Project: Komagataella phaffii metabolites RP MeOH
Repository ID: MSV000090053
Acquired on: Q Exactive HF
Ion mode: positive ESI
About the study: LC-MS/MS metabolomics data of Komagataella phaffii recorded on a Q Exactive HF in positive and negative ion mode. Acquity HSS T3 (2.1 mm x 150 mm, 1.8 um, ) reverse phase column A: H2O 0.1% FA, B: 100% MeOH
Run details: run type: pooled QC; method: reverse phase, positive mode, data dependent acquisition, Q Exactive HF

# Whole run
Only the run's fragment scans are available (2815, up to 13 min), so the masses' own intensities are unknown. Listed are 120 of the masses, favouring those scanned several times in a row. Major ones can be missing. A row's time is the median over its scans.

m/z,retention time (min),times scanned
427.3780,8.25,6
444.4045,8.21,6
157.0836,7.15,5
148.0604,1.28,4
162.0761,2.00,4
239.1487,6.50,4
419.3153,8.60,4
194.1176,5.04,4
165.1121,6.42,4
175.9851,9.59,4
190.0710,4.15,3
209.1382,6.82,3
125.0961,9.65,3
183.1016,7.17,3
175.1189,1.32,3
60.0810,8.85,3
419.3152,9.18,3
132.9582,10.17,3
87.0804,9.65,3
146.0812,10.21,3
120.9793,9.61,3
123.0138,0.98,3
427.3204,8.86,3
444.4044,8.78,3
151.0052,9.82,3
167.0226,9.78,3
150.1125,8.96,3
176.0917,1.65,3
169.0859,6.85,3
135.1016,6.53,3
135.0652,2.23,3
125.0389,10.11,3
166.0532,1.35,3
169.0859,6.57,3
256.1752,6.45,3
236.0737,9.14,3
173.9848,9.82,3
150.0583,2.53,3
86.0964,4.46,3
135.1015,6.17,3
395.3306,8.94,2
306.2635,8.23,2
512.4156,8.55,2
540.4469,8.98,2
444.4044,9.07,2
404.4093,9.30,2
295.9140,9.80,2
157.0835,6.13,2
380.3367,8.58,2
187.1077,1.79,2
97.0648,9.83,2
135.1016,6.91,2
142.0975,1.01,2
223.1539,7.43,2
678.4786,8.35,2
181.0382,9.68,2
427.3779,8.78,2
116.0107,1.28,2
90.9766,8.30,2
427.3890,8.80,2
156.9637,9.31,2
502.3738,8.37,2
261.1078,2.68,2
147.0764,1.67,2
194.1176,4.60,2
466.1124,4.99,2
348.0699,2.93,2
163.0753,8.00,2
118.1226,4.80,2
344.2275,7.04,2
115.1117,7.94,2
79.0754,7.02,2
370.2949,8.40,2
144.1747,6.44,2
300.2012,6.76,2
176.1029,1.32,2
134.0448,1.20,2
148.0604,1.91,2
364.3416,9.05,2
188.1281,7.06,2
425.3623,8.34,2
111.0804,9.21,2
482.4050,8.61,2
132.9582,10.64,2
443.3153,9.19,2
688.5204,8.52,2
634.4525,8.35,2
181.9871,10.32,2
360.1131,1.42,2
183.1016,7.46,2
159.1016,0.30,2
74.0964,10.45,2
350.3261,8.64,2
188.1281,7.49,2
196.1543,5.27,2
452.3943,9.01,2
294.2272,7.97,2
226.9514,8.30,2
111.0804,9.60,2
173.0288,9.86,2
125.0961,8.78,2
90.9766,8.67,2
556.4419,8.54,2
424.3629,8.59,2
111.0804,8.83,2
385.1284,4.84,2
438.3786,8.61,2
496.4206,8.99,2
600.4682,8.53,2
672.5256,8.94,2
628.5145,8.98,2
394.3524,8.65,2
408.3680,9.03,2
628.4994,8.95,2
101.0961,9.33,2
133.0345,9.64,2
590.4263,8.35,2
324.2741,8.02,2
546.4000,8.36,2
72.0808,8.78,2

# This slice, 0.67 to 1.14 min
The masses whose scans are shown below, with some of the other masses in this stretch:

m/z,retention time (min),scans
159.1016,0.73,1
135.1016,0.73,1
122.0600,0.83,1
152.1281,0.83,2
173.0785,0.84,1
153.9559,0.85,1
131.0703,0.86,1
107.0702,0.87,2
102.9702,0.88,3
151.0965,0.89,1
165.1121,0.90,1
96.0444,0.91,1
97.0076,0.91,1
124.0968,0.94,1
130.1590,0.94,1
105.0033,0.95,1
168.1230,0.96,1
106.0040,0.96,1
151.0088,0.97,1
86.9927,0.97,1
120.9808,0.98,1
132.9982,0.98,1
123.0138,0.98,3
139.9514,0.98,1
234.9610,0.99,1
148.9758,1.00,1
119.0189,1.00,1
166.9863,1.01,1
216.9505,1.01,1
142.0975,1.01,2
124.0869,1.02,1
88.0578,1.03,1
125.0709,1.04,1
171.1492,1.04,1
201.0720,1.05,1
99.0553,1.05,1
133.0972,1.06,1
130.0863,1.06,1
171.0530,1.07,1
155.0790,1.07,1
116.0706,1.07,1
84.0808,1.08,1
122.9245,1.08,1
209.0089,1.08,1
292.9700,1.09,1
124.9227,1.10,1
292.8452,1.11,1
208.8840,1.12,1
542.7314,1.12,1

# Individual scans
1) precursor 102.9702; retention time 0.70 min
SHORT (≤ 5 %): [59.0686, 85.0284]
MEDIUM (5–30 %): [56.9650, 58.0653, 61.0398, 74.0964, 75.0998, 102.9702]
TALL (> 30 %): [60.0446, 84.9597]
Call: Reads as calcium adduct ion (CaC2H2NNa+).

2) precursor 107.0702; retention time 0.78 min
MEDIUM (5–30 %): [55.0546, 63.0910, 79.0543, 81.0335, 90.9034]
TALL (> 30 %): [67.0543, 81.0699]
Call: Best ion formula, uncertain: C4H11O3+. Much of the strong signal is not assigned to this ion.

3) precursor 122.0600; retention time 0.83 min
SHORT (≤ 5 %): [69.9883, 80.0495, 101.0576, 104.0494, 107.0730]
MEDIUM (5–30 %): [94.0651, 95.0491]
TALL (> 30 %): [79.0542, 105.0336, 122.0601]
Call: Composition C7H8NO+; not identified further.
Peak assignments: 79.0542: C6H7+ (HNCO lost) | 94.0651: C6H8N+ (CO lost) | 95.0491: C6H7O+ (HCN lost) | 105.0336: C7H5O+ (NH3 lost) | 122.0601: C7H8NO+ precursor

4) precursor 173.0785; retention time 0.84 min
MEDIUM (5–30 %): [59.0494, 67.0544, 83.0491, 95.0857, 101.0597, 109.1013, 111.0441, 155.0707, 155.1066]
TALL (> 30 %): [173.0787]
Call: Best ion formula, uncertain: C6H14NaO4+. The call may need more than this one scan.

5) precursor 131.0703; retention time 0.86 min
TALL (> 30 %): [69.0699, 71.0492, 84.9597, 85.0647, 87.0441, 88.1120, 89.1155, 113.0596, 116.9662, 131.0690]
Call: Composition C6H11O3+; not identified further.

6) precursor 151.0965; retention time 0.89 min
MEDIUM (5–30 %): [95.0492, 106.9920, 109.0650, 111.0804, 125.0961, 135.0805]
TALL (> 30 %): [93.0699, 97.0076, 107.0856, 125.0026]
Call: Likely formula C6H14O4 ([M+H]+, ion C6H15O4+). Much of the strong signal is not assigned to this ion.

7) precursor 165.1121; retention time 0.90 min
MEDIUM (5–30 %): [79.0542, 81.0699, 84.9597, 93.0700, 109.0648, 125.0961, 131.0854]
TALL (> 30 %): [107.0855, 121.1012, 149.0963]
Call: Unassigned.

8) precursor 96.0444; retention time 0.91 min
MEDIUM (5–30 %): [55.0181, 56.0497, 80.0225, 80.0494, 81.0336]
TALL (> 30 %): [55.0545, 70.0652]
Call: Composition C5H6NO+; not identified further. Much of the strong signal is not assigned to this ion.

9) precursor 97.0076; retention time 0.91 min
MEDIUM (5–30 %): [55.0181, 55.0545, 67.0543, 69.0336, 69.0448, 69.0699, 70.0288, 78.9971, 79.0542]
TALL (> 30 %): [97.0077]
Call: Precursor loses H2O to 78.9971.

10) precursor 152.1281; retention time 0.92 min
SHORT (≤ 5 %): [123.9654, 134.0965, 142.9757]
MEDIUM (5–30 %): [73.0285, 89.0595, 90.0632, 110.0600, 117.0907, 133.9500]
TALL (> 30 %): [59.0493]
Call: Likely formula C6H14O3 ([M+NH4]+, ion C6H18NO3+). Likely class: Organooxygen compounds.
Peak assignments: 59.0493: C3H7O+ | 73.0285: C3H5O2+ | 89.0595: C4H9O2+ | 117.0907: C6H13O2+ (H2O + NH3 lost)
Chance of each structure for C6H14O3 [M+NH4]+: 1,1'-oxydi-2-propanol, CC(O)COCC(C)O 0.04 | poly(propylene glycol) macromolecule, CC(O)COC(C)CO 0.04 | 2-(1-hydroxypropan-2-yloxy)propan-1-ol, CC(CO)OC(C)CO 0.03 | something else 0.89

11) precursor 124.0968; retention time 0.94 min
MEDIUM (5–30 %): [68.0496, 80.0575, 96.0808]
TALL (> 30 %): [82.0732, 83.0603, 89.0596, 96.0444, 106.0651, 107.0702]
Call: Precursor loses NH3 to 107.0702, H2O + NH3 to 89.0596. Fragments with one fitting formula: 107.0702 C4H11O3+.

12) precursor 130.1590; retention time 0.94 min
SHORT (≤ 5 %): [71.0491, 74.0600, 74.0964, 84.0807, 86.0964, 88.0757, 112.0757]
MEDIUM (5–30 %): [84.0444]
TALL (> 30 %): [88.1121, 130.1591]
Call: Composition C8H20N+; not identified further.
Peak assignments: 88.1121: C5H14N+ (C3H6 lost) | 130.1591: C8H20N+ precursor

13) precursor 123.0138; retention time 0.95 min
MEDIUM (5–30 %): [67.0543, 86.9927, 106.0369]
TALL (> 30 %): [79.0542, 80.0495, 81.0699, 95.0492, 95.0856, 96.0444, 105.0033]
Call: Precursor loses H2O to 105.0033, 2 H2O to 86.9927.

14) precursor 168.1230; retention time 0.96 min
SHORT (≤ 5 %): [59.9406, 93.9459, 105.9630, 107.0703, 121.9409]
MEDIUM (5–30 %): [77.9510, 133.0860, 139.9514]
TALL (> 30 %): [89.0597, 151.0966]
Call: Tentatively Triethylene glycol, OCCOCCOCCO or a related isomer (C6H14O4, [M+NH4]+).
Peak assignments: 89.0597: C4H9O2+ | 107.0703: C4H11O3+ (C2H7NO lost) | 133.0860: C6H13O3+ (H2O + NH3 lost) | 151.0966: C6H15O4+ (NH3 lost)
Chance of each structure for C6H14O4 [M+NH4]+: Triethylene glycol, OCCOCCOCCO 0.41 | something else 0.59

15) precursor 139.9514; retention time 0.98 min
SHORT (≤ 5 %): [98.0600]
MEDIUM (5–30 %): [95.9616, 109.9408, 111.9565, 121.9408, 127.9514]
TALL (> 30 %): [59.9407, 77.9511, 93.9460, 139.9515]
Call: Likely inorganic or metal-containing ion.

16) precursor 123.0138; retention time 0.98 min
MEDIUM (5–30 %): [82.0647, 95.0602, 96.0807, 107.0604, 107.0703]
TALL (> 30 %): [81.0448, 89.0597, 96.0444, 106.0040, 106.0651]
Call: No confident match or formula.

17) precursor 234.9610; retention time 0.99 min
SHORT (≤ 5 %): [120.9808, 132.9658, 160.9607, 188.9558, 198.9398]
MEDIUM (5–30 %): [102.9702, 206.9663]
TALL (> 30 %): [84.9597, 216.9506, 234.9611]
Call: Likely inorganic or metal-containing ion.

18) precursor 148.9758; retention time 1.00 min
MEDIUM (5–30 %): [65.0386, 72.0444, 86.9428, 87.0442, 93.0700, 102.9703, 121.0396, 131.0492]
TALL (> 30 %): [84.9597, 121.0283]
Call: Reads as calcium adduct ion (CaC2H5O5+). This scan alone may not settle the call.

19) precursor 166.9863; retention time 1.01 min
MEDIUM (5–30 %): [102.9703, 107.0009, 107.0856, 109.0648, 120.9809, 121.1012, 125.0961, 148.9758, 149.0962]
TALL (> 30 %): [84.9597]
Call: Precursor loses H2O to 148.9758, CH2O2 to 120.9809, CH2O2 + H2O to 102.9703.

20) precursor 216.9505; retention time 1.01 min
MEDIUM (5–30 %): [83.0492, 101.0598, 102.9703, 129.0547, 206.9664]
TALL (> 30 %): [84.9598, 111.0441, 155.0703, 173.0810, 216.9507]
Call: No confident match or formula.

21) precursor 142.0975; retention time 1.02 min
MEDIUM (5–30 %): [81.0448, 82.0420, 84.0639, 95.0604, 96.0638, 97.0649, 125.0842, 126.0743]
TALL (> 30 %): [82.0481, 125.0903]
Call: Best ion formula, uncertain: C6H12N3O+. Much of the strong signal is not assigned to this ion.

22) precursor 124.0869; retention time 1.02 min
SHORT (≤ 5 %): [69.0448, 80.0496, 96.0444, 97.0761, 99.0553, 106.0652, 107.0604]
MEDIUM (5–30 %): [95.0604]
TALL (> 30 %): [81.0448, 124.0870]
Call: Composition C6H10N3+; not identified further.
Peak assignments: 81.0448: C4H5N2+ (C2H5N lost) | 95.0604: C5H7N2+ (CH3N lost) | 107.0604: C6H7N2+ (NH3 lost) | 124.0870: C6H10N3+ precursor

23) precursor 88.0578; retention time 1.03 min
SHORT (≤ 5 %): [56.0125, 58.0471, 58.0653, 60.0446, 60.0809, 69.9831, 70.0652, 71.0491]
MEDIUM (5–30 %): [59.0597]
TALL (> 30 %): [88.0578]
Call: Unassigned.

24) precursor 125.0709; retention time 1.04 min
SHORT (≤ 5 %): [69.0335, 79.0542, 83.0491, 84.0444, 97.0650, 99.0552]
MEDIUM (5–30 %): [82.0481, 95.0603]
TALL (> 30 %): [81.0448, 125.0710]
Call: Likely formula C6H8N2O ([M+H]+, ion C6H9N2O+).
Peak assignments: 81.0448: C4H5N2+ (C2H4O lost) | 95.0603: C5H7N2+ (CH2O lost) | 99.0552: C4H7N2O+ (C2H2 lost) | 125.0710: C6H9N2O+ precursor

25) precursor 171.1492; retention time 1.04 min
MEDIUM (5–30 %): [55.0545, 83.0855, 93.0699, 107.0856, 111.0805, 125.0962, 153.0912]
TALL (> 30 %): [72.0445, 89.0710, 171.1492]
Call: Best ion formula, uncertain: C9H19N2O+. The call may need more than this one scan.
Peak assignments: 55.0545: C4H7+ | 72.0445: C3H6NO+ (C6H13N lost) | 83.0855: C6H11+ (C3H8N2O lost) | 89.0710: C3H9N2O+ (C6H10 lost) | 93.0699: C7H9+ | 107.0856: C8H11+ | 111.0805: C7H11O+ (C2H8N2 lost) | 125.0962: C8H13O+ (CH6N2 lost) | 171.1492: C9H19N2O+ precursor
Chance of each structure for C9H18N2O [M+H]+: 3-Cyclohexyl-1,1-dimethylurea, CN(C)C(=O)NC1CCCCC1 0.12 | something else 0.88

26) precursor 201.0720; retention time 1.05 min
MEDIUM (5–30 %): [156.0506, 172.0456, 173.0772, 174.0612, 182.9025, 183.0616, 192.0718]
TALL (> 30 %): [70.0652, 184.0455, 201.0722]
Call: Precursor loses NH3 to 184.0455, H2O to 183.0616, HCN to 174.0612, CO to 173.0772.

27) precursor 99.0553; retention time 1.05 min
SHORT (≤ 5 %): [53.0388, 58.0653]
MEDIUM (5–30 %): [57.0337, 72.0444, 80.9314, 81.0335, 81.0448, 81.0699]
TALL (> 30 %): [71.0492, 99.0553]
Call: Likely formula C4H6N2O ([M+H]+, ion C4H7N2O+).

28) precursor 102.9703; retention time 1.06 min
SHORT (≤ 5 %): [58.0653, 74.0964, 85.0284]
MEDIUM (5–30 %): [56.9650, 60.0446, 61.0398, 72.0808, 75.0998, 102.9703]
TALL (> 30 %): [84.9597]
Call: Reads as calcium adduct ion (CaC2H2NNa+).

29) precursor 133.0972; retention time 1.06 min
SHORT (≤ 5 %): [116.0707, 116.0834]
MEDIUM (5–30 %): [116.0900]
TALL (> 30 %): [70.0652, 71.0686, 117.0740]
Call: Likely formula C5H12N2O2 ([M+H]+, ion C5H13N2O2+). Much of the strong signal is not assigned to this ion.

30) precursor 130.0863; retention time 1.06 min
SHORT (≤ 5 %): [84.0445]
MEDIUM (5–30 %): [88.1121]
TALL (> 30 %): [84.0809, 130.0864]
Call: Likely formula C6H11NO2 ([M+H]+, ion C6H12NO2+). Likely class: Carboxylic acids and derivatives.
Peak assignments: 84.0809: C5H10N+ (CH2O2 lost) | 130.0864: C6H12NO2+ precursor
Chance of each structure for C6H11NO2 [M+H]+: cycloleucine, NC1(C(=O)O)CCCC1 0.11 | something else 0.89

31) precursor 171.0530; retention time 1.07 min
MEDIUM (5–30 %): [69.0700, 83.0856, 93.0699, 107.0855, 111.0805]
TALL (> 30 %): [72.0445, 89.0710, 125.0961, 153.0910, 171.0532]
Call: Appears at about the same time as scan 29, and the two masses fit one molecule, C5H12N2O2, as [M+H]+ there and [M+K]+ here. So this ion is probably C5H12KN2O2+.
Peak assignments: 69.0700: C5H9+ | 72.0445: C3H6NO+ (C2H6KNO lost) | 89.0710: C3H9N2O+ (C2H3KO lost) | 171.0532: C5H12KN2O2+ precursor

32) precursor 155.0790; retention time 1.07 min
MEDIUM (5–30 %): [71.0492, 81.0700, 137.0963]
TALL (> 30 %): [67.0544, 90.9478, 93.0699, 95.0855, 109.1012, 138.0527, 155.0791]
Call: Elutes with scan 29, and the two masses fit one molecule, C5H12N2O2, as [M+H]+ there and [M+Na]+ here. From this scan alone: Precursor loses NH3 to 138.0527. Fragments with one fitting formula: 71.0492 C4H7O+.

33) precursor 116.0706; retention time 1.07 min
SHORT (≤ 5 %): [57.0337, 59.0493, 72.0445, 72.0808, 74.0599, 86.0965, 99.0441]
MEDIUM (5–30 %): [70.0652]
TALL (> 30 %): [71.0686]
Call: Appears at about the same time as scan 29, and the two masses fit one molecule, C5H12N2O2, as [M+H]+ there and [M+H-NH3]+ here. So this ion is probably C5H10NO2+.

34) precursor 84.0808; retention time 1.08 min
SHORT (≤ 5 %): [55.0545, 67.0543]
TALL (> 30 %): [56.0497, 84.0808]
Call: Composition C5H10N+; not identified further.
Peak assignments: 55.0545: C4H7+ (CH3N lost) | 56.0497: C3H6N+ (C2H4 lost) | 67.0543: C5H7+ (NH3 lost) | 84.0808: C5H10N+ precursor
Chance of each structure: Prolinol, OCC1CCCN1 as [M+H-H2O]+ 0.14 | piperidin-3-ol, OC1CCCNC1 as [M+H-H2O]+ 0.10 | Tetrahydropyridine, C1=CNCCC1 as [M+H]+ 0.05 | something else 0.71

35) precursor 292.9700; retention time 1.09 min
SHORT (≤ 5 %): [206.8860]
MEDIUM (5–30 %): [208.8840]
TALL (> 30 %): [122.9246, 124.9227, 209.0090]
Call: Likely inorganic or metal-containing ion.

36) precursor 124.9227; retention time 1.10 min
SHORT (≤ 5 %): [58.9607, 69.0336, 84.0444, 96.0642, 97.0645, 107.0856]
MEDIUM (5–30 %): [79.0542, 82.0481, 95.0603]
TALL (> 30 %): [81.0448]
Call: No confident match or formula.

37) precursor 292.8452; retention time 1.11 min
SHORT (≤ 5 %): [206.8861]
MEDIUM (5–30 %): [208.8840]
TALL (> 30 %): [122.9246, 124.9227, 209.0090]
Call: Likely inorganic or metal-containing ion.

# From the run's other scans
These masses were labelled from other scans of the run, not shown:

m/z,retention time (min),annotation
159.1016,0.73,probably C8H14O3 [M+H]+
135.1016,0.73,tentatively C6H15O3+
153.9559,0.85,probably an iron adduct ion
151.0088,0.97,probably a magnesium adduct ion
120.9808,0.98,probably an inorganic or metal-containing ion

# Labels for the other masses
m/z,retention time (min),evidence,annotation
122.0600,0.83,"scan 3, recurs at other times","C7H8NO+ (perhaps background, or a peak's tail)"
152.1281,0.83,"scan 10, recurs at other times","probably C6H14O3 [M+NH4]+ (perhaps background, or a peak's tail)"
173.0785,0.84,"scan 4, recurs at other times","tentatively C6H14NaO4+ (perhaps background, or a peak's tail)"
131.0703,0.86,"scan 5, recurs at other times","probably C6H11O3+ (perhaps background, or a peak's tail)"
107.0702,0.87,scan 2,tentatively C4H11O3+ (the spectrum may be mixed)
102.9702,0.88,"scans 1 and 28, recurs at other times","probably a calcium adduct ion (perhaps background, or a peak's tail)"
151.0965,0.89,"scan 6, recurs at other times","probably C6H14O4 [M+H]+ (the spectrum may be mixed) (perhaps background, or a peak's tail)"
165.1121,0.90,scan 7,not assigned
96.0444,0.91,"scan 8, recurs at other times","probably C5H6NO+ (the spectrum may be mixed) (perhaps background, or a peak's tail)"
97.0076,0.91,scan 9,not assigned
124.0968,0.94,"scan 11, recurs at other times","not assigned (perhaps background, or a peak's tail)"
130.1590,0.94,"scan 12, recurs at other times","C8H20N+ (perhaps background, or a peak's tail)"
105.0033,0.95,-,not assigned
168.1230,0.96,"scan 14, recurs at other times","tentatively Triethylene glycol or an isomer, C6H14O4 [M+NH4]+, usually a lab contaminant (perhaps background, or a peak's tail)"
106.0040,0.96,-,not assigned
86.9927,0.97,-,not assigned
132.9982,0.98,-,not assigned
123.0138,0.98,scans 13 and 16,not assigned
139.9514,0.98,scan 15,probably an inorganic or metal-containing ion
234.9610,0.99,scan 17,probably an inorganic or metal-containing ion
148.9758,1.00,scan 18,probably a calcium adduct ion
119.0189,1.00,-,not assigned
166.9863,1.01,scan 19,not assigned
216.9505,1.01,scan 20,not assigned
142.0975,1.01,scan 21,tentatively C6H12N3O+ (the spectrum may be mixed)
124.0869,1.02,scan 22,C6H10N3+
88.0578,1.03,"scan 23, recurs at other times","not assigned (perhaps background, or a peak's tail)"
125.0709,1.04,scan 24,probably C6H8N2O [M+H]+
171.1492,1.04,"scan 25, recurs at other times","tentatively C9H19N2O+ (perhaps background, or a peak's tail)"
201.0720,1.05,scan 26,not assigned
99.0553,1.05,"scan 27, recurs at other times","probably C4H6N2O [M+H]+ (perhaps background, or a peak's tail)"
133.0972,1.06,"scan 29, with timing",probably [M+NH4]+ of the molecule that gives 116.0706 (C5H9NO2)
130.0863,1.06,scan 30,probably C6H11NO2 [M+H]+
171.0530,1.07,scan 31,probably C5H12N2O2 [M+K]+
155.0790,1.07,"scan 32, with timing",probably [M+Na]+ of the molecule that gives 171.0530 (C5H12N2O2)
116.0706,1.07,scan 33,probably C5H9NO2 [M+H]+ (the spectrum may be mixed)
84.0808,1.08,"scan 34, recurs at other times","C5H10N+ (perhaps background, or a peak's tail)"
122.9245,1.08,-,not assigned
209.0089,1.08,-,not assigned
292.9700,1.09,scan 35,probably an inorganic or metal-containing ion
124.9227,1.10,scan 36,not assigned
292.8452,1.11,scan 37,probably an inorganic or metal-containing ion
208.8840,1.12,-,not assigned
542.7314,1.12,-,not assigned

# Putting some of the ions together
- At 1.07 min, 2 masses probably come from one molecule, C5H12N2O2: 171.0530 [M+K]+ and 155.0790 [M+Na]+.
- At 1.07 min, 2 masses probably come from one molecule, C5H9NO2: 116.0706 [M+H]+ and 133.0972 [M+NH4]+.